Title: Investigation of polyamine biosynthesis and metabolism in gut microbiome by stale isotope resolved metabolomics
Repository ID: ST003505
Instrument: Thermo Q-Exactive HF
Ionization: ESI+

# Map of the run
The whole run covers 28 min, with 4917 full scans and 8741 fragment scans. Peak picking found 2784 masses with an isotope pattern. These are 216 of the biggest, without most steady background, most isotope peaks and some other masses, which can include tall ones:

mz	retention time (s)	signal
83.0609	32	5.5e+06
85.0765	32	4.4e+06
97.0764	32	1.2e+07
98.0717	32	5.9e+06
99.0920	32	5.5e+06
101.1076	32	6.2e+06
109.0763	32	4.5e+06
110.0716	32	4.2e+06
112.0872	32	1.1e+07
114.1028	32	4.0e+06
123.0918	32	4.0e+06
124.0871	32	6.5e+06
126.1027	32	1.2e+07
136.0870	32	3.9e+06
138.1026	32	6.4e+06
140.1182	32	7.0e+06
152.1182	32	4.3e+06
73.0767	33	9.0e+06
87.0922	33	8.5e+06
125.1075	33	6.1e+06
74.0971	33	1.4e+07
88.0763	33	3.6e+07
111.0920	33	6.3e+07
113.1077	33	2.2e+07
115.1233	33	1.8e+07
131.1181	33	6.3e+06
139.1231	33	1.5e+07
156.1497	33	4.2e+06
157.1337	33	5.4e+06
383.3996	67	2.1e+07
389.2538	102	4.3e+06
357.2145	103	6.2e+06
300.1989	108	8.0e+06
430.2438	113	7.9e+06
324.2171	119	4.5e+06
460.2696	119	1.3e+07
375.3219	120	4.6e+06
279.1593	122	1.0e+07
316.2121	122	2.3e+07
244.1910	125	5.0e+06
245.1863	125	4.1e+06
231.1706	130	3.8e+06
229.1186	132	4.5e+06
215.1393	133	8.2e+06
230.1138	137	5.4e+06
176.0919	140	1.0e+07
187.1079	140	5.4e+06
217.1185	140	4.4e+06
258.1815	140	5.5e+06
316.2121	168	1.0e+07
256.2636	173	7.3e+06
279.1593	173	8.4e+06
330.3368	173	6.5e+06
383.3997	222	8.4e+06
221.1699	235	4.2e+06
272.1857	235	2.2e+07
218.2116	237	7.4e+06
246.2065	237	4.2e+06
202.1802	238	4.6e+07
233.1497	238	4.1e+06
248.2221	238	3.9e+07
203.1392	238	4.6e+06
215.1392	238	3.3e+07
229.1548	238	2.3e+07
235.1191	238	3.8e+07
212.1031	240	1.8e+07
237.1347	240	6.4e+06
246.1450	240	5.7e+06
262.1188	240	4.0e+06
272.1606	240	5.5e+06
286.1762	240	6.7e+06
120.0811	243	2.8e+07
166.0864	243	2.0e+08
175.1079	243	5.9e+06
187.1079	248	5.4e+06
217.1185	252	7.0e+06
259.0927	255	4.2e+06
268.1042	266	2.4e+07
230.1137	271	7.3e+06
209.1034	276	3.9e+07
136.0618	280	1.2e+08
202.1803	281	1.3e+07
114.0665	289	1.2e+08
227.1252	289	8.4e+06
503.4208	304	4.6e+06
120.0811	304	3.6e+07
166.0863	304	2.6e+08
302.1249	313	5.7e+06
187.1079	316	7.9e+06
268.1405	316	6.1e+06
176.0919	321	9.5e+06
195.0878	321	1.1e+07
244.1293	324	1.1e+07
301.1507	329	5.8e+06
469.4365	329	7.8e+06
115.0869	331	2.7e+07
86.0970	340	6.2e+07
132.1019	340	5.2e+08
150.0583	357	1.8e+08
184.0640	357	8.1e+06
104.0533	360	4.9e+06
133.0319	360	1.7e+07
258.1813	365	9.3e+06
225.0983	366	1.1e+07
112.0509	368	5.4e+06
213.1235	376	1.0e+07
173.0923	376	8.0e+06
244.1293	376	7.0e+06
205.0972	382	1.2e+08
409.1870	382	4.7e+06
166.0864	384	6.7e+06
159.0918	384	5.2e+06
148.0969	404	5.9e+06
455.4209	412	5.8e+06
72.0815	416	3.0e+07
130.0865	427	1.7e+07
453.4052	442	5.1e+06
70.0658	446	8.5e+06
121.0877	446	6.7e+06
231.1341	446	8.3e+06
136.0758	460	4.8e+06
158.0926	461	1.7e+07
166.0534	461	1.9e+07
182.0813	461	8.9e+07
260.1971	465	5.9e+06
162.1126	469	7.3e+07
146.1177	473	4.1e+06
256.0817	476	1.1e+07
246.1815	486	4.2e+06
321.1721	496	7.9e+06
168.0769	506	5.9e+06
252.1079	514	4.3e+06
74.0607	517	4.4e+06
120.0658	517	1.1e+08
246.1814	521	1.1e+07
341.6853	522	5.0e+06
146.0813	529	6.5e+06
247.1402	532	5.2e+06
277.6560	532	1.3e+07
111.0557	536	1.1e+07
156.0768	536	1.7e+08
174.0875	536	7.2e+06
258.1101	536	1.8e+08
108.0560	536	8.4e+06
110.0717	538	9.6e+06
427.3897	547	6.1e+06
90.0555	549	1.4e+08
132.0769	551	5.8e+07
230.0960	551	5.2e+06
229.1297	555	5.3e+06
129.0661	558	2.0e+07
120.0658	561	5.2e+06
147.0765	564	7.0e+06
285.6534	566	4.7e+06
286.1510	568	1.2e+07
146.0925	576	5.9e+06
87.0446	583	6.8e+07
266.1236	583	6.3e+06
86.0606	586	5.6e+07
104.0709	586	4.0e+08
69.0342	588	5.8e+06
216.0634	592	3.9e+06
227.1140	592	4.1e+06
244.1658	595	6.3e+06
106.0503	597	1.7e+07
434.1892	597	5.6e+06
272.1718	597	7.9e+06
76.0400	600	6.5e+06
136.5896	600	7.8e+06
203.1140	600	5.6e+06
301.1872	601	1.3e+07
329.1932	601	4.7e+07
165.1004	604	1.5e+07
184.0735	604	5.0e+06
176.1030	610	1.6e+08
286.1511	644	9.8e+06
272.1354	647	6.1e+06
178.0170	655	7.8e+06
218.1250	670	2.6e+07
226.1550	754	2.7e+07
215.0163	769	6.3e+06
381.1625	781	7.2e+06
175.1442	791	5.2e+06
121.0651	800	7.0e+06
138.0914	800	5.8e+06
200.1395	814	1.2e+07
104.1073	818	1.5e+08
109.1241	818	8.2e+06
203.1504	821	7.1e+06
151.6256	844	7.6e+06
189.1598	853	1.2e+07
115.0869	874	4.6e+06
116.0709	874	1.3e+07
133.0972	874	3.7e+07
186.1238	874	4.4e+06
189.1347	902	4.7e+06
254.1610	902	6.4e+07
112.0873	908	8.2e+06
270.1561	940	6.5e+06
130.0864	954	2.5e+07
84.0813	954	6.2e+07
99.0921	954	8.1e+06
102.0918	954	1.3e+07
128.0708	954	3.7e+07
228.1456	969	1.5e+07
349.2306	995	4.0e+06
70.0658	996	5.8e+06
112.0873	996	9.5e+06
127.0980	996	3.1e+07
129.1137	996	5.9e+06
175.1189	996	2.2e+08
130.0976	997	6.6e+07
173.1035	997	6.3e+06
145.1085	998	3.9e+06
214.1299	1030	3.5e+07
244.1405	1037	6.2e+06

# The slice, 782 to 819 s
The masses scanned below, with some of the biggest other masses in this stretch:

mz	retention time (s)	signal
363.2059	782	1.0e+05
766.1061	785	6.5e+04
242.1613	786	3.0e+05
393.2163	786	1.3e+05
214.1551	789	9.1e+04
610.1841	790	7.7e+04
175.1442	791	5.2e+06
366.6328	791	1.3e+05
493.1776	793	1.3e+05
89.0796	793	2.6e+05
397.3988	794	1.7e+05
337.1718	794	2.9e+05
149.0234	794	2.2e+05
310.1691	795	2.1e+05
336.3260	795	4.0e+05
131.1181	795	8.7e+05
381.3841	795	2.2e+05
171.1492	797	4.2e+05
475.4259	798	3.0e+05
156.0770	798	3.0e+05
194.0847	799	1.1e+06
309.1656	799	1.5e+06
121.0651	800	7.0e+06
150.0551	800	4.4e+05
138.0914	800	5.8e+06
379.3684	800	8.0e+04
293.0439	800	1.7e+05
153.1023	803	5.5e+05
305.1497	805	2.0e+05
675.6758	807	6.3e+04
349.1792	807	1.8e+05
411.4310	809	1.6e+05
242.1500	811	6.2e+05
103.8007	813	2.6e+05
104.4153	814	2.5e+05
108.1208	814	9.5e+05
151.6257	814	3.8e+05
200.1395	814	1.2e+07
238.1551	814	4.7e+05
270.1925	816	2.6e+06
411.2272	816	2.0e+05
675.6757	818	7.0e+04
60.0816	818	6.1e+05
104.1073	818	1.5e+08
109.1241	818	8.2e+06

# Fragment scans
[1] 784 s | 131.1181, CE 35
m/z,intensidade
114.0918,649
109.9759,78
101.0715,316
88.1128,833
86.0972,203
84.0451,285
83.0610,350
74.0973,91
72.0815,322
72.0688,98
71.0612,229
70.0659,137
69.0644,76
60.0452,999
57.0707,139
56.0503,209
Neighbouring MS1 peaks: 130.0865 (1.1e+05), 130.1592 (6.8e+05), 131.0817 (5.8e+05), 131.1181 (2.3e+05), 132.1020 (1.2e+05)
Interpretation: Likely formula C6H14N2O ([M+H]+, ion C6H15N2O+).
Ranked candidates for C6H14N2O [M+H]+:
N-acetylputrescine, CC(=O)NCCCCN: 0.27
other: 0.73
Peak formulas, by exact mass:
m/z 56.0503 C3H6N+ loss of C3H9NO
m/z 57.0707 C4H9+ loss of C2H6N2O
m/z 60.0452 C2H6NO+ loss of C4H9N
m/z 70.0659 C4H8N+ loss of C2H7NO
m/z 71.0612 C3H7N2+ loss of C3H8O
m/z 72.0815 C4H10N+ loss of C2H5NO
m/z 74.0973 C4H12N+ loss of C2H3NO
m/z 83.0610 C4H7N2+
m/z 86.0972 C5H12N+ loss of CH3NO
m/z 88.1128 C5H14N+ loss of HNCO
m/z 101.0715 C4H9N2O+ loss of C2H6
m/z 114.0918 C6H12NO+ loss of NH3

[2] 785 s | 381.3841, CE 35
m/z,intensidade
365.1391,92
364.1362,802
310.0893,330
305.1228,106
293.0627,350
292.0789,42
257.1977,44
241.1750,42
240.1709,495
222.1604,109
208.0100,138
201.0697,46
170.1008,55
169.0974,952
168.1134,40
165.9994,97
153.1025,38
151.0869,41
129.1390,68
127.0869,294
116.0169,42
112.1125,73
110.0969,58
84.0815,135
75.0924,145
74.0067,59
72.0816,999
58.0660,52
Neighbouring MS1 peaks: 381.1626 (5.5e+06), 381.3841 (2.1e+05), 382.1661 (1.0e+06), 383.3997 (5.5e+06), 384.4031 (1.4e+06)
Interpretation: Fragments with one fitting formula: 169.0974 C8H13N2O2+, 129.1390 C7H17N2+, 127.0869 C6H11N2O+, 112.1125 C7H14N+, 110.0969 C7H12N+, 84.0815 C5H10N+, 75.0924 C3H11N2+, 72.0816 C4H10N+. Formula: undetermined. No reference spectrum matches. The spectrum may be mixed.

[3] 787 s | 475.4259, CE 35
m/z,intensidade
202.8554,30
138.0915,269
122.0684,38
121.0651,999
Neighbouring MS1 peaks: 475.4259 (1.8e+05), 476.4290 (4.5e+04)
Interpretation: Likely formula C30H51NO2 ([M+NH4]+, ion C30H55N2O2+).
Peak formulas, by exact mass:
m/z 121.0651 C8H9O+
m/z 138.0915 C8H12NO+

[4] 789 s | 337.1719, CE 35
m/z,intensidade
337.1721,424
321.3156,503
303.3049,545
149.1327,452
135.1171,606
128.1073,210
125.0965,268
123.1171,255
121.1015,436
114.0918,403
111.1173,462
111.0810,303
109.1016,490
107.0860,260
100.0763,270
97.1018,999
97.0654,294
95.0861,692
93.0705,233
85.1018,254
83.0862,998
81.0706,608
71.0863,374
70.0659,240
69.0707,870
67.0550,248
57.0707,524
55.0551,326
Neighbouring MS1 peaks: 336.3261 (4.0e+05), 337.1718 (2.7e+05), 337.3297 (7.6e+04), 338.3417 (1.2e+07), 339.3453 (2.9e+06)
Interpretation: Ranked ion formulas (unconfirmed): C12H25N4O7+, score 0.59. The first would be C12H24N4O7 as [M+H]+. Under C12H25N4O7+: fragments: 135.1171 C10H15+, 128.1073 C7H14NO+, 125.0965 C8H13O+, 123.1171 C9H15+, 121.1015 C9H13+, 114.0918 C6H12NO+, 111.1173 C8H15+, 111.0810 C7H11O+, 109.1016 C8H13+, 107.0860 C8H11+, 100.0763 C5H10NO+, 97.1018 C7H13+, 97.0654 C6H9O+, 95.0861 C7H11+, 93.0705 C7H9+, 85.1018 C6H13+, 83.0862 C6H11+, 81.0706 C6H9+, 71.0863 C5H11+, 70.0659 C4H8N+, 69.0707 C5H9+, 67.0550 C5H7+, 57.0707 C4H9+, 55.0551 C4H7+. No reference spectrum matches.

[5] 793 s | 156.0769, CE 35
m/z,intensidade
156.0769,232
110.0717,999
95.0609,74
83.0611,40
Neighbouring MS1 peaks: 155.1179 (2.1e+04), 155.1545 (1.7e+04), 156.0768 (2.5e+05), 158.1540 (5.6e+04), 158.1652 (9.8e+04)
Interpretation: Tentatively histidine, NC(Cc1c[nH]cn1)C(=O)O (C6H9N3O2, [M+H]+). Class: Carboxylic acids and derivatives.
Ranked candidates for C6H9N3O2 [M+H]+:
histidine, NC(Cc1c[nH]cn1)C(=O)O: 0.56
other: 0.44
Peak formulas, by exact mass:
m/z 83.0611 C4H7N2+ loss of C2H3NO2
m/z 95.0609 C5H7N2+ loss of CH3NO2
m/z 110.0717 C5H8N3+ loss of CH2O2
m/z 156.0769 precursor

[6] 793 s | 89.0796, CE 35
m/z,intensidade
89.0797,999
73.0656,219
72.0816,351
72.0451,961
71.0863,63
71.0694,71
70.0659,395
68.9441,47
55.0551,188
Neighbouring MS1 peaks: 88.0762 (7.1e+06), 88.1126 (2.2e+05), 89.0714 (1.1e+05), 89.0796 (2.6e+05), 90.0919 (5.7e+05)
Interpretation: Formula: undetermined. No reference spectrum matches.

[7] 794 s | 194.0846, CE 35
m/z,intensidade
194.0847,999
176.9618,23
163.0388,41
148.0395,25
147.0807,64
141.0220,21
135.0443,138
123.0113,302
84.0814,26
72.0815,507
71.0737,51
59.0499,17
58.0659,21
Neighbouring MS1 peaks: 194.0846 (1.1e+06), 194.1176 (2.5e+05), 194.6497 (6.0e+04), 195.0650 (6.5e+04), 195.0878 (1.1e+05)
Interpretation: Tentatively 3-[2-hydroxypropyl(methyl)amino]propane-1-sulfonic acid, CC(O)CN(C)CCCS(=O)(=O)O or a related isomer (C7H17NO4S, [M+H-H2O]+).
Ranked candidates for C7H17NO4S [M+H-H2O]+:
3-[2-hydroxypropyl(methyl)amino]propane-1-sulfonic acid, CC(O)CN(C)CCCS(=O)(=O)O: 0.27
C[N+](C)(CCO)CCCS(=O)(=O)[O-]: 0.03
other: 0.70
Peak formulas, by exact mass:
m/z 58.0659 C3H8N+ loss of C4H8O3S
m/z 72.0815 C4H10N+ loss of C3H6O3S
m/z 84.0814 C5H10N+ loss of C2H6O3S
m/z 123.0113 C3H7O3S+ loss of C4H9N
m/z 194.0847 precursor

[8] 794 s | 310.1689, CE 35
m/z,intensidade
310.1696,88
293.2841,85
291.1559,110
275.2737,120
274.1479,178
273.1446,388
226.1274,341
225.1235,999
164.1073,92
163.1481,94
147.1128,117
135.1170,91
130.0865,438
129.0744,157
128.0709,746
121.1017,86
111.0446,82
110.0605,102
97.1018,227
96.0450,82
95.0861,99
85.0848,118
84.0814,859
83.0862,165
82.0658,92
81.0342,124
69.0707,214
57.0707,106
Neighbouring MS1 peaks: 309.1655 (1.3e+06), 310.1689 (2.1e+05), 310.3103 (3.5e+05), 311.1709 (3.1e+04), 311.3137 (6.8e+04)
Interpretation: Likely fructosyl-lysine, NC(CCCCNCC(=O)C(O)C(O)C(O)CO)C(=O)O (C12H24N2O7, [M+H]+). Class: Carboxylic acids and derivatives. What was isolated is the M+1 isotope of that ion. The spectrum may be mixed.

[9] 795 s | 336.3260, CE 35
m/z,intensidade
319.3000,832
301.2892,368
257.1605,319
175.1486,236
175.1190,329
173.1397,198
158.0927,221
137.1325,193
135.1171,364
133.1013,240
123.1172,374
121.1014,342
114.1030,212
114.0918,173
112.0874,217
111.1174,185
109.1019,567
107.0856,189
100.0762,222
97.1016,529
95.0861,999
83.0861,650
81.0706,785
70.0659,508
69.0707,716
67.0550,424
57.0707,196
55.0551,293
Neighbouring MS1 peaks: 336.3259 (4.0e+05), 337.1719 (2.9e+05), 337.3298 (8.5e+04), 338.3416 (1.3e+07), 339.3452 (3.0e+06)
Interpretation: Likely formula C22H41NO ([M+H]+, ion C22H42NO+).
Peak formulas, by exact mass:
m/z 55.0551 C4H7+
m/z 57.0707 C4H9+
m/z 67.0550 C5H7+
m/z 69.0707 C5H9+
m/z 70.0659 C4H8N+
m/z 81.0706 C6H9+
m/z 83.0861 C6H11+
m/z 95.0861 C7H11+
m/z 97.1016 C7H13+
m/z 100.0762 C5H10NO+
m/z 107.0856 C8H11+
m/z 109.1019 C8H13+
m/z 111.1174 C8H15+
m/z 114.0918 C6H12NO+
m/z 121.1014 C9H13+
m/z 123.1172 C9H15+
m/z 133.1013 C10H13+
m/z 135.1171 C10H15+
m/z 137.1325 C10H17+ loss of C12H25NO
m/z 175.1486 C13H19+
m/z 301.2892 C22H37+ loss of H2O + NH3
m/z 319.3000 C22H39O+ loss of NH3

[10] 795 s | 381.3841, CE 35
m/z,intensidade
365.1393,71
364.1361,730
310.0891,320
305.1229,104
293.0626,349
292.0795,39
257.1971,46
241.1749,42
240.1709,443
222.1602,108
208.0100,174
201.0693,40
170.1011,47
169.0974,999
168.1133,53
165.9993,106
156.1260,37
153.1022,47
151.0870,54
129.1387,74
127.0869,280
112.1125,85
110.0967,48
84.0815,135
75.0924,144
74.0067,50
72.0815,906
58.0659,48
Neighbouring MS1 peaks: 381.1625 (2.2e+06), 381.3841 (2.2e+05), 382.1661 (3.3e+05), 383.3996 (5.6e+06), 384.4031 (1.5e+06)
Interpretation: Fragments with one fitting formula: 169.0974 C8H13N2O2+, 168.1133 C8H14N3O+, 151.0870 C8H11N2O+, 129.1387 C7H17N2+, 127.0869 C6H11N2O+, 112.1125 C7H14N+, 84.0815 C5H10N+, 75.0924 C3H11N2+, 72.0815 C4H10N+. Formula: undetermined. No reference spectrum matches. The spectrum may be mixed.

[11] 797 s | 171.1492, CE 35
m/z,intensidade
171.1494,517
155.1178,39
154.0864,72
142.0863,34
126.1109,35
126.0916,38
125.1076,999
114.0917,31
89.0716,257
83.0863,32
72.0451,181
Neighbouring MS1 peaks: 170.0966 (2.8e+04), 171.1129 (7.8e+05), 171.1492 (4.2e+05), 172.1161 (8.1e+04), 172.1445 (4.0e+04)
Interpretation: Likely formula C9H18N2O ([M+H]+, ion C9H19N2O+). The spectrum may be mixed.
Peak formulas, by exact mass:
m/z 72.0451 C3H6NO+ loss of C6H13N
m/z 89.0716 C3H9N2O+ loss of C6H10
m/z 125.1076 C7H13N2+ loss of C2H6O
m/z 171.1494 precursor

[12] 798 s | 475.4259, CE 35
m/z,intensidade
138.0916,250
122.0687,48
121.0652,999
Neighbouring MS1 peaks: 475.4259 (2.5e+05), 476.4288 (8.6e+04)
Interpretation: Likely formula C30H51NO2 ([M+NH4]+, ion C30H55N2O2+).
Peak formulas, by exact mass:
m/z 121.0652 C8H9O+
m/z 138.0916 C8H12NO+

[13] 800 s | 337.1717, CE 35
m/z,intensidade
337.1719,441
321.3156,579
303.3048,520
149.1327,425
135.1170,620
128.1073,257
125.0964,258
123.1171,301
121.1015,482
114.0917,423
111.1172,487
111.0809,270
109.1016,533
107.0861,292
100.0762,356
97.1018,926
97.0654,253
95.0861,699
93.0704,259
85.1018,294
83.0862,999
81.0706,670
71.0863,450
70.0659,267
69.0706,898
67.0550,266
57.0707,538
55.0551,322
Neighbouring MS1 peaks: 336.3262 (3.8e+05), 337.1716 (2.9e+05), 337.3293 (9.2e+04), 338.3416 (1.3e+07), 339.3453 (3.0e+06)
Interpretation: Ranked ion formulas (unconfirmed): C12H25N4O7+, score 0.53. The first would be C12H24N4O7 as [M+H]+. Under C12H25N4O7+: fragment formulas: 135.1170 C10H15+, 128.1073 C7H14NO+, 125.0964 C8H13O+, 123.1171 C9H15+, 121.1015 C9H13+, 114.0917 C6H12NO+, 111.1172 C8H15+, 111.0809 C7H11O+, 109.1016 C8H13+, 107.0861 C8H11+, 100.0762 C5H10NO+, 97.1018 C7H13+, 97.0654 C6H9O+, 95.0861 C7H11+, 93.0704 C7H9+, 85.1018 C6H13+, 83.0862 C6H11+, 81.0706 C6H9+, 71.0863 C5H11+, 70.0659 C4H8N+, 69.0706 C5H9+, 67.0550 C5H7+, 57.0707 C4H9+, 55.0551 C4H7+. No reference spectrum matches.

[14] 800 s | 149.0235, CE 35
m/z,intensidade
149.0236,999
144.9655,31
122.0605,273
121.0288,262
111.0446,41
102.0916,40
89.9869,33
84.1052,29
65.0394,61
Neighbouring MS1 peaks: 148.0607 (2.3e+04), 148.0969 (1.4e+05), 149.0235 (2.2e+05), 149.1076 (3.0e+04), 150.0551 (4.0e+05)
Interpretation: Composition C8H5O3+; not identified further.

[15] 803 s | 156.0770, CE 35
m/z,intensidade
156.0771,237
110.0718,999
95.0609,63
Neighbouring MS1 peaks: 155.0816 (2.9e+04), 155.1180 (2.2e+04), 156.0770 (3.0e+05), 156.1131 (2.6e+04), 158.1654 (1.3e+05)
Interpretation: Likely histidine, NC(Cc1c[nH]cn1)C(=O)O (C6H9N3O2, [M+H]+). Class: Carboxylic acids and derivatives.
Ranked candidates for C6H9N3O2 [M+H]+:
histidine, NC(Cc1c[nH]cn1)C(=O)O: 0.89
other: 0.11
Peak formulas, by exact mass:
m/z 95.0609 C5H7N2+ loss of CH3NO2
m/z 110.0718 C5H8N3+ histidine immonium
m/z 156.0771 precursor

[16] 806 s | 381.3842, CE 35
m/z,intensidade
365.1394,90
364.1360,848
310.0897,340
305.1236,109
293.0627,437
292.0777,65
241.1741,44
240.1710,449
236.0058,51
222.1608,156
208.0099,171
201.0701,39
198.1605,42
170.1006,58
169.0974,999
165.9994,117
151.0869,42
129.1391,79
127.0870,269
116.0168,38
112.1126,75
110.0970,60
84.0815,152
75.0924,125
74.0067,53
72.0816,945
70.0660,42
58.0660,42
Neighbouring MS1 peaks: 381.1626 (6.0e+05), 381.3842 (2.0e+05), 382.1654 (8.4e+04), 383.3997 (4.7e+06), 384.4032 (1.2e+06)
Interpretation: Fragments with one fitting formula: 169.0974 C8H13N2O2+, 129.1391 C7H17N2+, 127.0870 C6H11N2O+, 112.1126 C7H14N+, 110.0970 C7H12N+, 84.0815 C5H10N+, 75.0924 C3H11N2+, 72.0816 C4H10N+. Often a marker: 84.0815 (lysine or pipecolate immonium); isomers are possible. Formula: undetermined. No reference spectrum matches. The spectrum may be mixed.

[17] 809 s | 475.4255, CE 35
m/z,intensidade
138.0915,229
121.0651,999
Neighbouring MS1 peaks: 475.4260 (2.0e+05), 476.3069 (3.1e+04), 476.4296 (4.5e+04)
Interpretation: Tentative composition C30H55N2O2+.
Peak formulas, by exact mass:
m/z 121.0651 C8H9O+
m/z 138.0915 C8H12NO+

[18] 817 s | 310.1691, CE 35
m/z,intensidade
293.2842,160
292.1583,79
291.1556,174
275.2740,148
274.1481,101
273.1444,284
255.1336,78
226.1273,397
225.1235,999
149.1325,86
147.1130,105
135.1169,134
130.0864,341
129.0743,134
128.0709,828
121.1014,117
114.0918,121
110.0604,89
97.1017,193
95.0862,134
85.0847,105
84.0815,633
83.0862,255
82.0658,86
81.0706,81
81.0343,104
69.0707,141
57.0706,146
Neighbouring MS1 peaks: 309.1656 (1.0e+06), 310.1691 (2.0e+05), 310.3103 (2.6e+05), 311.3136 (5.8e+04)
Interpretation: Likely fructosyl-lysine, NC(CCCCNCC(=O)C(O)C(O)C(O)CO)C(=O)O (C12H24N2O7, [M+H]+). Class: Carboxylic acids and derivatives. What was isolated is the M+1 isotope of that ion. The spectrum may be mixed.

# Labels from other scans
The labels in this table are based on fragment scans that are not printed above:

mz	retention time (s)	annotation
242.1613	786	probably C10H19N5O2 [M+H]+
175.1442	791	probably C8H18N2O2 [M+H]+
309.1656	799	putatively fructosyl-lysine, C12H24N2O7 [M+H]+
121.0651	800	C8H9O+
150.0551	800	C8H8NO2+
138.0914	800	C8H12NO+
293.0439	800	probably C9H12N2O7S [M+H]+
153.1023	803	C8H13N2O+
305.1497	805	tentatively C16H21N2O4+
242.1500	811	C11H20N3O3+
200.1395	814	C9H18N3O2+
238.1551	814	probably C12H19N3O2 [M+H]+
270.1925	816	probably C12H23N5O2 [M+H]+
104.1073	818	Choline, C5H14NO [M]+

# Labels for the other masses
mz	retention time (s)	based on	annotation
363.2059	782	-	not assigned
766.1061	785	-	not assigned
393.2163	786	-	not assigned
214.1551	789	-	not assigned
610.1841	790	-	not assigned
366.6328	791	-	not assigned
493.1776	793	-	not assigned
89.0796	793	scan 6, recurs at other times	not assigned (perhaps background, or a peak's tail)
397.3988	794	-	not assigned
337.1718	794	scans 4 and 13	not assigned
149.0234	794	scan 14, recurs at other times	probably C8H5O3+ (perhaps background, or a peak's tail)
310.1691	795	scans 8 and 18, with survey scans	probably an isotope peak of 309.1656
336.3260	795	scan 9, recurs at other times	probably C22H41NO [M+H]+ (perhaps background, or a peak's tail)
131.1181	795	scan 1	probably C6H14N2O [M+H]+
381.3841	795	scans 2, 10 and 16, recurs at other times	not assigned (perhaps background, or a peak's tail)
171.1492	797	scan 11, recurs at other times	probably C9H18N2O [M+H]+ (the spectrum may be mixed) (perhaps background, or a peak's tail)
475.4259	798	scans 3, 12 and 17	probably C30H51NO2 [M+NH4]+
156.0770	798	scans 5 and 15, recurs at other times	likely histidine, C6H9N3O2 [M+H]+ (perhaps background, or a peak's tail)
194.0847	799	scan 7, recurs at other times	tentatively 3-[2-hydroxypropyl(methyl)amino]propane-1-sulfonic acid or an isomer, C7H17NO4S [M+H-H2O]+, usually a lab contaminant (perhaps background, or a peak's tail)
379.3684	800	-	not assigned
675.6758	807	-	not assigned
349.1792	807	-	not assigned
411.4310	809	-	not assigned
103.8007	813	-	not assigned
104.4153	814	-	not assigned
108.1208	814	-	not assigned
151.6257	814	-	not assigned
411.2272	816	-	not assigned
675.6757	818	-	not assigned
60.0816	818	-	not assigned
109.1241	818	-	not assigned